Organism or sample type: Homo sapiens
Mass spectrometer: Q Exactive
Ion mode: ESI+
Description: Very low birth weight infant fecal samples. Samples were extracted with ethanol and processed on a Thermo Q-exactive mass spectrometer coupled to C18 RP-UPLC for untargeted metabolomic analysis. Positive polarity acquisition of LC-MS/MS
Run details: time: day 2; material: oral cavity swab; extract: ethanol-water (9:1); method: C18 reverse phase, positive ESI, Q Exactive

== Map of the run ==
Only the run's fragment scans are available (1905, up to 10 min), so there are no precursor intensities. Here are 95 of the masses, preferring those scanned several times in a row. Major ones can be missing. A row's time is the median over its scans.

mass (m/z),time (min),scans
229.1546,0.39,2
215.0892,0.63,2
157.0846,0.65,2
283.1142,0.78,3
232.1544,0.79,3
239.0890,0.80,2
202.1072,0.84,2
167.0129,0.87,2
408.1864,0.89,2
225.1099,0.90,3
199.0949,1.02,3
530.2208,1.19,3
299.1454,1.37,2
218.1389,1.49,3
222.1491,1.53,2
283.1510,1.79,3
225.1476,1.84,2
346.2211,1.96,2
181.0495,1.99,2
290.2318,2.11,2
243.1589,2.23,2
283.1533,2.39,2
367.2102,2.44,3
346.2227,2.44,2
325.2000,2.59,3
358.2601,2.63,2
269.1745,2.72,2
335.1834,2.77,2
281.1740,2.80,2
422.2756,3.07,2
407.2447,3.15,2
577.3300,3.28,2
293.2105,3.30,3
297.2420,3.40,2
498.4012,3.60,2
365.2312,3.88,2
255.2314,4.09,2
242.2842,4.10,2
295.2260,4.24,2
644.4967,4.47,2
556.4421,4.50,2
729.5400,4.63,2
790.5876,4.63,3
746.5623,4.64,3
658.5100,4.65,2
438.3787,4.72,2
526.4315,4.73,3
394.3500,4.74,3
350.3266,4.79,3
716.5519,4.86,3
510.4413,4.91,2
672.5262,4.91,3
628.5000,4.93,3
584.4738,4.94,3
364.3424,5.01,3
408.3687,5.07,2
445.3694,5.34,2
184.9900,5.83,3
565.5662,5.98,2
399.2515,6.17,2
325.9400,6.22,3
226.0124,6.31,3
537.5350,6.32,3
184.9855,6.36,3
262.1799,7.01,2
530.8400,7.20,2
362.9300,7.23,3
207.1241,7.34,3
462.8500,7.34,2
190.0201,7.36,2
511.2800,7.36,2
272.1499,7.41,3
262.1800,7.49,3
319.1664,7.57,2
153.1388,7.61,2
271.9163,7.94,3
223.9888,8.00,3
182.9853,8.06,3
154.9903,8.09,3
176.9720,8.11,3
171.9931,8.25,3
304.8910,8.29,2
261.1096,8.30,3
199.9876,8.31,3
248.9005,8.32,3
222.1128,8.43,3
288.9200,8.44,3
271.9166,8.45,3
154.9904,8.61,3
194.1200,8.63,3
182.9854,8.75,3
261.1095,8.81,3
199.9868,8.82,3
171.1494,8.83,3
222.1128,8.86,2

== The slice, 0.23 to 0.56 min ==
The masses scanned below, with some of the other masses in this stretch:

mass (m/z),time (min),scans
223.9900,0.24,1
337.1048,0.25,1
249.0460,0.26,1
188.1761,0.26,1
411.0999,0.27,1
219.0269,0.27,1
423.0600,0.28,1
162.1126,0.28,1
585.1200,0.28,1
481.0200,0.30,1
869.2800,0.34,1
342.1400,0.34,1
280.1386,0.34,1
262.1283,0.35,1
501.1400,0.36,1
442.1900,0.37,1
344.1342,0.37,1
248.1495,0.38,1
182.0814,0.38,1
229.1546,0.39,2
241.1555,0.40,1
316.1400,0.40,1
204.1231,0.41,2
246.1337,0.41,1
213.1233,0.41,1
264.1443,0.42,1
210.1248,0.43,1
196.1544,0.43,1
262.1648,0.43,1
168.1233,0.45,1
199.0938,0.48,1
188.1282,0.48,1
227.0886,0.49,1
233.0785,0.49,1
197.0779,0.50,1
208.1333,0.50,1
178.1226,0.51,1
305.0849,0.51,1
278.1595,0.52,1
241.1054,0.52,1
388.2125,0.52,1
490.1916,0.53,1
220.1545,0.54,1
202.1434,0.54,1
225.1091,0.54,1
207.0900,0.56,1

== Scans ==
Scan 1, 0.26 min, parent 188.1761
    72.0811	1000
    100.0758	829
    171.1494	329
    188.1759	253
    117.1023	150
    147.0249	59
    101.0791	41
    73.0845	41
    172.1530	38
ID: N1-Acetylspermidine, C9H21N3O, [M+H]+, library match (level 2). SMILES CC(=O)NCCCNCCCCN. Compound class: Organic acids and derivatives > Carboximidic acids and derivatives.
Peak formulas, by exact mass: m/z 188.1759 C9H22N3O+ precursor | m/z 171.1494 C9H19N2O+ loss of NH3 | m/z 117.1023 C5H13N2O+ loss of C4H9N | m/z 100.0758 C5H10NO+ loss of C4H12N2 | m/z 72.0811 C4H10N+

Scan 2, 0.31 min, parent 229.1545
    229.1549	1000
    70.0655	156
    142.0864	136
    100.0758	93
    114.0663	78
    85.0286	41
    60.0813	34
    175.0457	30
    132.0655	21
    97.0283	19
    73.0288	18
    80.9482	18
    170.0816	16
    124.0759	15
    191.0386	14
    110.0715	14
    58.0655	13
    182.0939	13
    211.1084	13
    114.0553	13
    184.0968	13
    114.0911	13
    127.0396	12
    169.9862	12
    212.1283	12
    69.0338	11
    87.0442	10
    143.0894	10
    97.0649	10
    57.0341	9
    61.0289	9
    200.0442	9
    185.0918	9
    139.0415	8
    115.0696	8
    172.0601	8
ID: Ion formula C11H21N2O3+; adduct and structure open. (p = 0.96).
Peak formulas, by exact mass: m/z 229.1549 C11H21N2O3+ precursor | m/z 212.1283 C11H18NO3+ loss of NH3 | m/z 185.0918 C8H13N2O3+ loss of C3H8 | m/z 184.0968 C9H14NO3+ loss of C2H7N | m/z 170.0816 C8H12NO3+ loss of C3H9N | m/z 142.0864 C7H12NO2+ loss of C4H9NO | m/z 132.0655 C5H10NO3+ loss of C6H11N | m/z 127.0396 C6H7O3+ | m/z 124.0759 C7H10NO+ | m/z 114.0911 C6H12NO+ | m/z 114.0553 C5H8NO2+ | m/z 100.0758 C5H10NO+ | m/z 97.0649 C6H9O+ | m/z 97.0283 C5H5O2+ | m/z 87.0442 C4H7O2+ | m/z 85.0286 C4H5O2+ | m/z 73.0288 C3H5O2+ | m/z 70.0655 C4H8N+ | m/z 69.0338 C4H5O+ | m/z 61.0289 C2H5O2+ | m/z 60.0813 C3H10N+ | m/z 58.0655 C3H8N+ | m/z 57.0341 C3H5O+

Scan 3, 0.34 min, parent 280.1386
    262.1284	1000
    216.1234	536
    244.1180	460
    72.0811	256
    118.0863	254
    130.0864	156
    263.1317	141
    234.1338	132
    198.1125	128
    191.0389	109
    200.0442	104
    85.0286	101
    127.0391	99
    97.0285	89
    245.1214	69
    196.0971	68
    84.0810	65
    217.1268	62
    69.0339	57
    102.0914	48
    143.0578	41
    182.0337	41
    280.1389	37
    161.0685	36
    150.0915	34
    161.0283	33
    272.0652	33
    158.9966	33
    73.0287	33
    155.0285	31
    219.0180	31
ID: Ion C11H22NO7+, likely [M+H]+ of C11H21NO7; structure open. (p = 0.90). Likely class: Carboxylic acids and derivatives.
Peak formulas, by exact mass: m/z 280.1389 C11H22NO7+ precursor | m/z 262.1284 C11H20NO6+ loss of H2O | m/z 244.1180 C11H18NO5+ loss of 2 H2O | m/z 234.1338 C10H20NO5+ loss of CH2O2 | m/z 216.1234 C10H18NO4+ loss of CH2O2 + H2O | m/z 198.1125 C10H16NO3+ | m/z 196.0971 C10H14NO3+ | m/z 130.0864 C6H12NO2+ | m/z 127.0391 C6H7O3+ | m/z 118.0863 C5H12NO2+ | m/z 102.0914 C5H12NO+ | m/z 97.0285 C5H5O2+ | m/z 85.0286 C4H5O2+ | m/z 84.0810 C5H10N+ | m/z 72.0811 C4H10N+ | m/z 69.0339 C4H5O+
Candidates for C11H21NO7 [M+H]+, with the chance of each: N-(1-deoxy-fructopyranos-1-yl)-valine betaine, CC(C)C(NCC1(O)OCC(O)C(O)C1O)C(=O)O 16% | N-(1-Deoxy-1-fructosyl)valine, CC(C)C(NCC1(O)OC(CO)C(O)C1O)C(=O)O 13% | CC(C)C(NCC(=O)C(O)C(O)C(O)CO)C(=O)O 11% | none of these 60%

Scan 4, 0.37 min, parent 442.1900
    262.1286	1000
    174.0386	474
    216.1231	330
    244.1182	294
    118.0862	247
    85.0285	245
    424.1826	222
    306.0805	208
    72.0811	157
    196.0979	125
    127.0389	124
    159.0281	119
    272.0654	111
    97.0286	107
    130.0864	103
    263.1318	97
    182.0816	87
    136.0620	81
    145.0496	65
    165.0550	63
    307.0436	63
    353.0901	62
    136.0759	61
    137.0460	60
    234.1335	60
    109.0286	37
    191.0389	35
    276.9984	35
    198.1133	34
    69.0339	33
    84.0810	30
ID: Ion C17H32NO12+, likely [M+H]+ of C17H31NO12; structure open. (p = 0.94).
Peak formulas, by exact mass: m/z 424.1826 C17H30NO11+ loss of H2O | m/z 262.1286 C11H20NO6+ | m/z 244.1182 C11H18NO5+ | m/z 234.1335 C10H20NO5+ | m/z 216.1231 C10H18NO4+ | m/z 196.0979 C10H14NO3+ | m/z 182.0816 C9H12NO3+ | m/z 165.0550 C9H9O3+ | m/z 159.0281 C6H7O5+ | m/z 145.0496 C6H9O4+ | m/z 136.0759 C8H10NO+ | m/z 130.0864 C6H12NO2+ | m/z 127.0389 C6H7O3+ | m/z 118.0862 C5H12NO2+ | m/z 97.0286 C5H5O2+ | m/z 85.0285 C4H5O2+ | m/z 72.0811 C4H10N+

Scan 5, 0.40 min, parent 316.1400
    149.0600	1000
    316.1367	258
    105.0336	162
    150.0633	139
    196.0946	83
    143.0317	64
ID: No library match. No confident formula.

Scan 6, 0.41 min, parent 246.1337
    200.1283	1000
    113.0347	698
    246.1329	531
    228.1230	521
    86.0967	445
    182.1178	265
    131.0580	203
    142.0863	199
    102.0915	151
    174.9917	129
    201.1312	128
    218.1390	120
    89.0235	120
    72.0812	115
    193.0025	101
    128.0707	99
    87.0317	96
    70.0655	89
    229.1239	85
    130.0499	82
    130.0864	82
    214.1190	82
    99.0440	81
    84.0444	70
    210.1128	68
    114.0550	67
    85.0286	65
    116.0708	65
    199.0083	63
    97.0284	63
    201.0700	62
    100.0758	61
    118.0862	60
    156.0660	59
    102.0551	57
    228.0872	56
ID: Ion C11H20NO5+, likely [M+H]+ of C11H19NO5; structure open. (p = 0.86). Likely class: Carboxylic acids and derivatives.
Peak formulas, by exact mass: m/z 246.1329 C11H20NO5+ precursor | m/z 228.1230 C11H18NO4+ loss of H2O | m/z 218.1390 C10H20NO4+ loss of CO | m/z 210.1128 C11H16NO3+ loss of 2 H2O | m/z 200.1283 C10H18NO3+ loss of CH2O2 | m/z 182.1178 C10H16NO2+ loss of CH2O2 + H2O | m/z 156.0660 C7H10NO3+ loss of C4H10O2 | m/z 142.0863 C7H12NO2+ | m/z 130.0864 C6H12NO2+ | m/z 130.0499 C5H8NO3+ | m/z 128.0707 C6H10NO2+ | m/z 118.0862 C5H12NO2+ | m/z 116.0708 C5H10NO2+ | m/z 114.0550 C5H8NO2+ | m/z 102.0915 C5H12NO+ | m/z 102.0551 C4H8NO2+ | m/z 100.0758 C5H10NO+ | m/z 99.0440 C5H7O2+ | m/z 97.0284 C5H5O2+ | m/z 89.0235 C3H5O3+ | m/z 86.0967 C5H12N+ | m/z 85.0286 C4H5O2+ | m/z 84.0444 C4H6NO+ | m/z 72.0812 C4H10N+ | m/z 70.0655 C4H8N+

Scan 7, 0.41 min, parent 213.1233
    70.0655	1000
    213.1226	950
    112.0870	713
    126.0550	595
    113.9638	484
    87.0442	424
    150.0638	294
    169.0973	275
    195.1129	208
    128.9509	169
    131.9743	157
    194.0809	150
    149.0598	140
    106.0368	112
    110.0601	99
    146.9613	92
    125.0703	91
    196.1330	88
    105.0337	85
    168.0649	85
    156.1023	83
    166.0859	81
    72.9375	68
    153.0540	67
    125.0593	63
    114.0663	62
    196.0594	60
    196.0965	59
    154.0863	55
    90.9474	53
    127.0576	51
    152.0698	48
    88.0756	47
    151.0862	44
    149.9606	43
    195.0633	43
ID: [M+H]+ of C10H16N2O3; a weak lead is Pro-Pro, O=C(O)C1CCCN1C(=O)C1CCCN1 or something close to it. (p = 0.59).
Peak formulas, by exact mass: m/z 213.1226 C10H17N2O3+ precursor | m/z 196.0965 C10H14NO3+ loss of NH3 | m/z 195.1129 C10H15N2O2+ loss of H2O | m/z 169.0973 C8H13N2O2+ loss of C2H4O | m/z 168.0649 C8H10NO3+ loss of C2H7N | m/z 166.0859 C9H12NO2+ loss of CH5NO | m/z 156.1023 C8H14NO2+ loss of C2H3NO | m/z 154.0863 C8H12NO2+ loss of C2H5NO | m/z 153.0540 C8H9O3+ loss of C2H8N2 | m/z 151.0862 C8H11N2O+ loss of C2H6O2 | m/z 149.0598 C9H9O2+ | m/z 126.0550 C6H8NO2+ loss of C4H9NO | m/z 125.0703 C6H9N2O+ loss of C4H8O2 | m/z 125.0593 C7H9O2+ loss of C3H8N2O | m/z 110.0601 C6H8NO+ | m/z 105.0337 C7H5O+ | m/z 88.0756 C4H10NO+ | m/z 87.0442 C4H7O2+ | m/z 70.0655 C4H8N+

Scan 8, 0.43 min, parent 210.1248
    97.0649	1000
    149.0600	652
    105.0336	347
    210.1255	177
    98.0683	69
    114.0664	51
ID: Ion C10H16N3O2+, likely [M+H]+ of C10H15N3O2; structure open. (p = 0.76).
Peak formulas, by exact mass: m/z 210.1255 C10H16N3O2+ precursor | m/z 149.0600 C9H9O2+ loss of CH7N3 | m/z 114.0664 C4H8N3O+ loss of C6H8O | m/z 105.0336 C7H5O+ | m/z 97.0649 C6H9O+

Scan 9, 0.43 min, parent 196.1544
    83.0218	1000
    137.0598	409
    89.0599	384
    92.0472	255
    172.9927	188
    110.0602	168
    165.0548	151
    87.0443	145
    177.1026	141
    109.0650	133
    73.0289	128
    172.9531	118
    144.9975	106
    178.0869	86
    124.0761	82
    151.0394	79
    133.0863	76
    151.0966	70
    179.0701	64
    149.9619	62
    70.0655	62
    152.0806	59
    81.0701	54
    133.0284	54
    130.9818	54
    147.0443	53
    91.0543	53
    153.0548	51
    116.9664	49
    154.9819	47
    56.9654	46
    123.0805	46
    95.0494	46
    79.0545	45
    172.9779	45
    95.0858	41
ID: Ion formula C8H22NO4+; adduct and structure open. This scan alone may not settle the call.

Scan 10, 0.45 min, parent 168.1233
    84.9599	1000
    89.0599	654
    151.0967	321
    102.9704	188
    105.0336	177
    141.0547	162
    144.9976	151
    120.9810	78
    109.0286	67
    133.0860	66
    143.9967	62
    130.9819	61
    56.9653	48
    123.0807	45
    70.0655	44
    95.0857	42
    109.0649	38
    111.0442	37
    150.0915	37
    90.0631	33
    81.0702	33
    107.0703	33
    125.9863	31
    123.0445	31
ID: Ion formula C6H18NO4+; adduct and structure open. Much of the strong signal is not assigned to this ion.

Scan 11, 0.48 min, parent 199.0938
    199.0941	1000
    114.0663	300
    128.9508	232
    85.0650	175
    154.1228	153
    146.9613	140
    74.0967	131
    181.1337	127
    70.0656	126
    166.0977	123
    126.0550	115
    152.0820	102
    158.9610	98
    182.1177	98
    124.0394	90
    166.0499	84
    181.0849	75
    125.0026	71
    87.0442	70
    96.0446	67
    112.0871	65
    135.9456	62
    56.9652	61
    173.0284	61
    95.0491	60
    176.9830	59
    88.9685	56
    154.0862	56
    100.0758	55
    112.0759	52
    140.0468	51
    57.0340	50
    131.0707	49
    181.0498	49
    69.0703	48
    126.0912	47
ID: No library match. No confident formula. Low-mass fragments fit 131.0707 C6H11O3+, 87.0442 C4H7O2+, 69.0703 C5H9+, 57.0340 C3H5O+.

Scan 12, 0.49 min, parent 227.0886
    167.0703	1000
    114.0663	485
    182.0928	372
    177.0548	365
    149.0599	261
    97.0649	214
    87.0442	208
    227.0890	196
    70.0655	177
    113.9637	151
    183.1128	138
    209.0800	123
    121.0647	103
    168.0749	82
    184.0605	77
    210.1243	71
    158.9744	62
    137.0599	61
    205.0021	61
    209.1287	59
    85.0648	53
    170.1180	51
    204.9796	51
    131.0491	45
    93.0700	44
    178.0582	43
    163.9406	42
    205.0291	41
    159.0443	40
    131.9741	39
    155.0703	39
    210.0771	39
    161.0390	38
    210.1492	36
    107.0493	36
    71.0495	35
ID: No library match. No confident formula. Low-mass fragments fit 87.0442 C4H7O2+.

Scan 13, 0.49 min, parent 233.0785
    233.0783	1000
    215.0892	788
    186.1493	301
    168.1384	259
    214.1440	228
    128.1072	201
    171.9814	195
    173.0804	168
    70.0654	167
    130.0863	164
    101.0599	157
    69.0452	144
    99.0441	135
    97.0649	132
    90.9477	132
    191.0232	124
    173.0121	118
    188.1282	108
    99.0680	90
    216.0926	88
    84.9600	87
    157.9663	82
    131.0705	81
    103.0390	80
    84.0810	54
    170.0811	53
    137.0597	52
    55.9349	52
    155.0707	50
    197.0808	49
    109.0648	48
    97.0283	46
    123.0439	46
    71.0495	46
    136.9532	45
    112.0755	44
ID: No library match. No confident formula. Low-mass fragments fit 155.0707 C8H11O3+, 103.0390 C4H7O3+, 84.0810 C5H10N+, 71.0495 C4H7O+, 70.0654 C4H8N+, 69.0452 C3H5N2+.

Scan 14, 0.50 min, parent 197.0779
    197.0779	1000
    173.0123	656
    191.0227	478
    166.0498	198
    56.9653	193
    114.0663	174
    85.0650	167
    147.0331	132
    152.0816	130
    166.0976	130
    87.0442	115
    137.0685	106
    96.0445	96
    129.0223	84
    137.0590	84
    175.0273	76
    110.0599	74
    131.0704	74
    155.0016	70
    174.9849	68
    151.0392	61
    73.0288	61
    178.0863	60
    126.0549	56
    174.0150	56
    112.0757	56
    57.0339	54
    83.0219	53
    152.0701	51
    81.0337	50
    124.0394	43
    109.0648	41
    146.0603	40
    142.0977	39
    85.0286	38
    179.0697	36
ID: Tentative composition C8H14NaO4+. This scan alone may not settle the call.

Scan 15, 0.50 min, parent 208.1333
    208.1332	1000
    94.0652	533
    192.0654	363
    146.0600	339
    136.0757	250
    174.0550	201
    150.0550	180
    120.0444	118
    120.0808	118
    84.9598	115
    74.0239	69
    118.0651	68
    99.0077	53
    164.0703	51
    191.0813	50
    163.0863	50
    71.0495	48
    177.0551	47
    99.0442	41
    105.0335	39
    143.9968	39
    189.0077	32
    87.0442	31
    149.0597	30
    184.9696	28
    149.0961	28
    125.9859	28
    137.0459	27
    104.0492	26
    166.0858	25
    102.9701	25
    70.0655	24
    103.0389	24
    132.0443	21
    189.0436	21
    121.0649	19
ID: Ion formula C12H18NO2+; adduct and structure open. (p = 1.00).
Peak formulas, by exact mass: m/z 208.1332 C12H18NO2+ precursor | m/z 166.0858 C9H12NO2+ loss of C3H6 | m/z 164.0703 C9H10NO2+ loss of C3H8 | m/z 150.0550 C8H8NO2+ loss of C4H10 | m/z 149.0961 C10H13O+ loss of C2H5NO | m/z 149.0597 C9H9O2+ loss of C3H9N | m/z 146.0600 C9H8NO+ | m/z 136.0757 C8H10NO+ loss of C4H8O | m/z 120.0808 C8H10N+ loss of C4H8O2 | m/z 120.0444 C7H6NO+ loss of C5H12O | m/z 118.0651 C8H8N+ loss of C4H10O2 | m/z 105.0335 C7H5O+ | m/z 104.0492 C7H6N+ | m/z 99.0442 C5H7O2+ | m/z 94.0652 C6H8N+ | m/z 87.0442 C4H7O2+ | m/z 74.0239 C2H4NO2+ | m/z 71.0495 C4H7O+ | m/z 70.0655 C4H8N+

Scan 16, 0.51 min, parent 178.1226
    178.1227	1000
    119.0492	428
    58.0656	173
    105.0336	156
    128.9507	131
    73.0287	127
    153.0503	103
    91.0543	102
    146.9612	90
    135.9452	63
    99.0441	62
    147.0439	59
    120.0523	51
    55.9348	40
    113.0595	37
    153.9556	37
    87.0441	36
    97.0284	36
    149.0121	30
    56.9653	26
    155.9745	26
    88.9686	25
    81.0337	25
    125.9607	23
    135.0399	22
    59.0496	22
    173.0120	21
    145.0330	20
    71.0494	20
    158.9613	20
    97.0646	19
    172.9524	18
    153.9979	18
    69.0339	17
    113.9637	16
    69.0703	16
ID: Ion C11H16NO+, likely [M]+ of C11H16NO; structure open. (p = 0.81).
Peak formulas, by exact mass: m/z 178.1227 C11H16NO+ precursor | m/z 119.0492 C8H7O+ loss of C3H9N | m/z 105.0336 C7H5O+ loss of C4H11N | m/z 97.0646 C6H9O+ loss of C5H7N | m/z 91.0543 C7H7+ loss of C4H9NO | m/z 81.0337 C5H5O+ loss of C6H11N | m/z 71.0494 C4H7O+ | m/z 69.0339 C4H5O+ | m/z 59.0496 C3H7O+ | m/z 58.0656 C3H8N+
Candidates for C11H16NO [M]+, with the chance of each: trimethyl(phenacyl)azanium, C[N+](C)(C)CC(=O)c1ccccc1 50% | none of these 50%

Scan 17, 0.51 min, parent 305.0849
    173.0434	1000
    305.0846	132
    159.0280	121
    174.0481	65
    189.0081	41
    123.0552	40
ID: Ion C11H14N4NaO5+, likely [M+Na]+ of C11H14N4O5; structure open. (p = 0.87).
Peak formulas, by exact mass: m/z 305.0846 C11H14N4NaO5+ precursor | m/z 173.0434 C6H6N4NaO+ | m/z 159.0280 C5H4N4NaO+
Candidates for C11H14N4O5 [M+Na]+, with the chance of each: 1-Methylinosine, Cn1cnc2c(ncn2C2OC(CO)C(O)C2O)c1=O 8% | 6-O-methylinosine, COc1ncnc2c1ncn2C1OC(CO)C(O)C1O 3% | none of these 89%

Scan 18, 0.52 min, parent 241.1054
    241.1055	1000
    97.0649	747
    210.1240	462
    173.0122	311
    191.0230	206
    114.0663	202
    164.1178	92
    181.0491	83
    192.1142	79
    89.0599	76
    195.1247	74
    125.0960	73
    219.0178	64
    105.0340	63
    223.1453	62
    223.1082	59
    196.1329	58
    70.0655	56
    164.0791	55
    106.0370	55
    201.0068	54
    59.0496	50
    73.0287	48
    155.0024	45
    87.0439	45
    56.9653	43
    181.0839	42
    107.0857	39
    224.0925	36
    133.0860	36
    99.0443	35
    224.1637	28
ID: Tentative composition C10H18NaO5+. This ion alone may not settle the call.

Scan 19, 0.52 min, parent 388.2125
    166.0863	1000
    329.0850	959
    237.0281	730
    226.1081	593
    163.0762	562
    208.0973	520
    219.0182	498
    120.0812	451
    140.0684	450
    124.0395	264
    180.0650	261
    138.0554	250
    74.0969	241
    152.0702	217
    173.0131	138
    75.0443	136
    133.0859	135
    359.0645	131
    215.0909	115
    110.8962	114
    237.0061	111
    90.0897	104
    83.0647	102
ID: Tentative composition C22H30NO5+. (p = 0.58).
Peak formulas, by exact mass: m/z 226.1081 C11H16NO4+ | m/z 215.0909 C10H15O5+ | m/z 208.0973 C11H14NO3+ | m/z 180.0650 C9H10NO3+ | m/z 166.0863 C9H12NO2+ | m/z 163.0762 C10H11O2+ | m/z 152.0702 C8H10NO2+ | m/z 138.0554 C7H8NO2+ | m/z 124.0395 C6H6NO2+ | m/z 120.0812 C8H10N+ | m/z 75.0443 C3H7O2+ | m/z 74.0969 C4H12N+

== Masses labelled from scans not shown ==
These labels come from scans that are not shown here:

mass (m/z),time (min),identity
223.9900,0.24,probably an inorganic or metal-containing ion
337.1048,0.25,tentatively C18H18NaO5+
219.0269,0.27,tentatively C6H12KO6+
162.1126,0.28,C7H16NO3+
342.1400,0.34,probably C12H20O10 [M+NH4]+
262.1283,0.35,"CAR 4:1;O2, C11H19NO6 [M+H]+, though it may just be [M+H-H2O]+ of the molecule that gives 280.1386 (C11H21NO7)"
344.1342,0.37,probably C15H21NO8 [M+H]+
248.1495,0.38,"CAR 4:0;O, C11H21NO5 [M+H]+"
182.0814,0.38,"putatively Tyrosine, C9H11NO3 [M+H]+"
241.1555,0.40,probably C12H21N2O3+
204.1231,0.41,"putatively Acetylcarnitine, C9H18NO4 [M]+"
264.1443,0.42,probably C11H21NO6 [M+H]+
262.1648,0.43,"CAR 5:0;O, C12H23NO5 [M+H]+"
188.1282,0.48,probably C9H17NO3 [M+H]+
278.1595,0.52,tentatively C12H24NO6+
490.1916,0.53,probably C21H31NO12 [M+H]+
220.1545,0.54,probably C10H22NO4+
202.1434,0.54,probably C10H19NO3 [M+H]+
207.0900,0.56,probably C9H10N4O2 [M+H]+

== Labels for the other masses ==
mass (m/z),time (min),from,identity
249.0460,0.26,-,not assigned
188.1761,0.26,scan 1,"putatively N1-Acetylspermidine, C9H21N3O [M+H]+"
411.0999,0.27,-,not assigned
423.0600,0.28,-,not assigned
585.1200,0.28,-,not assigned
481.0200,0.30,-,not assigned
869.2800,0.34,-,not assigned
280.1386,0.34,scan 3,probably C11H21NO7 [M+H]+
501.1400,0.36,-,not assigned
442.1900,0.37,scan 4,probably C17H31NO12 [M+H]+
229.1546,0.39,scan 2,C11H21N2O3+
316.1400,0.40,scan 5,not assigned
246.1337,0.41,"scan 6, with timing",probably [M+H-H2O]+ of the molecule that gives 264.1443 (C11H21NO6)
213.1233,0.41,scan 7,"tentatively Pro-Pro or an isomer, C10H16N2O3 [M+H]+"
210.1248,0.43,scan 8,probably C10H15N3O2 [M+H]+
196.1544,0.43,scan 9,probably C8H22NO4+
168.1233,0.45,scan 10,probably C6H18NO4+ (the spectrum may be mixed)
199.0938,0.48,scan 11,not assigned
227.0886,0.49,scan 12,not assigned
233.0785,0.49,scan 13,not assigned
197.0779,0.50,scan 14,tentatively C8H14NaO4+
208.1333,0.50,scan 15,C12H18NO2+
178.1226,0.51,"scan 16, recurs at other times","probably C11H16NO [M]+ (perhaps background, or a peak's tail)"
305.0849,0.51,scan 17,probably C11H14N4O5 [M+Na]+
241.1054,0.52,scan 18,tentatively C10H18NaO5+
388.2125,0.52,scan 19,tentatively C22H30NO5+
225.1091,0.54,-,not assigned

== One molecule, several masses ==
- At 0.42 min, 2 masses probably come from one molecule, C11H21NO6: 264.1443 [M+H]+ and 246.1337 [M+H-H2O]+.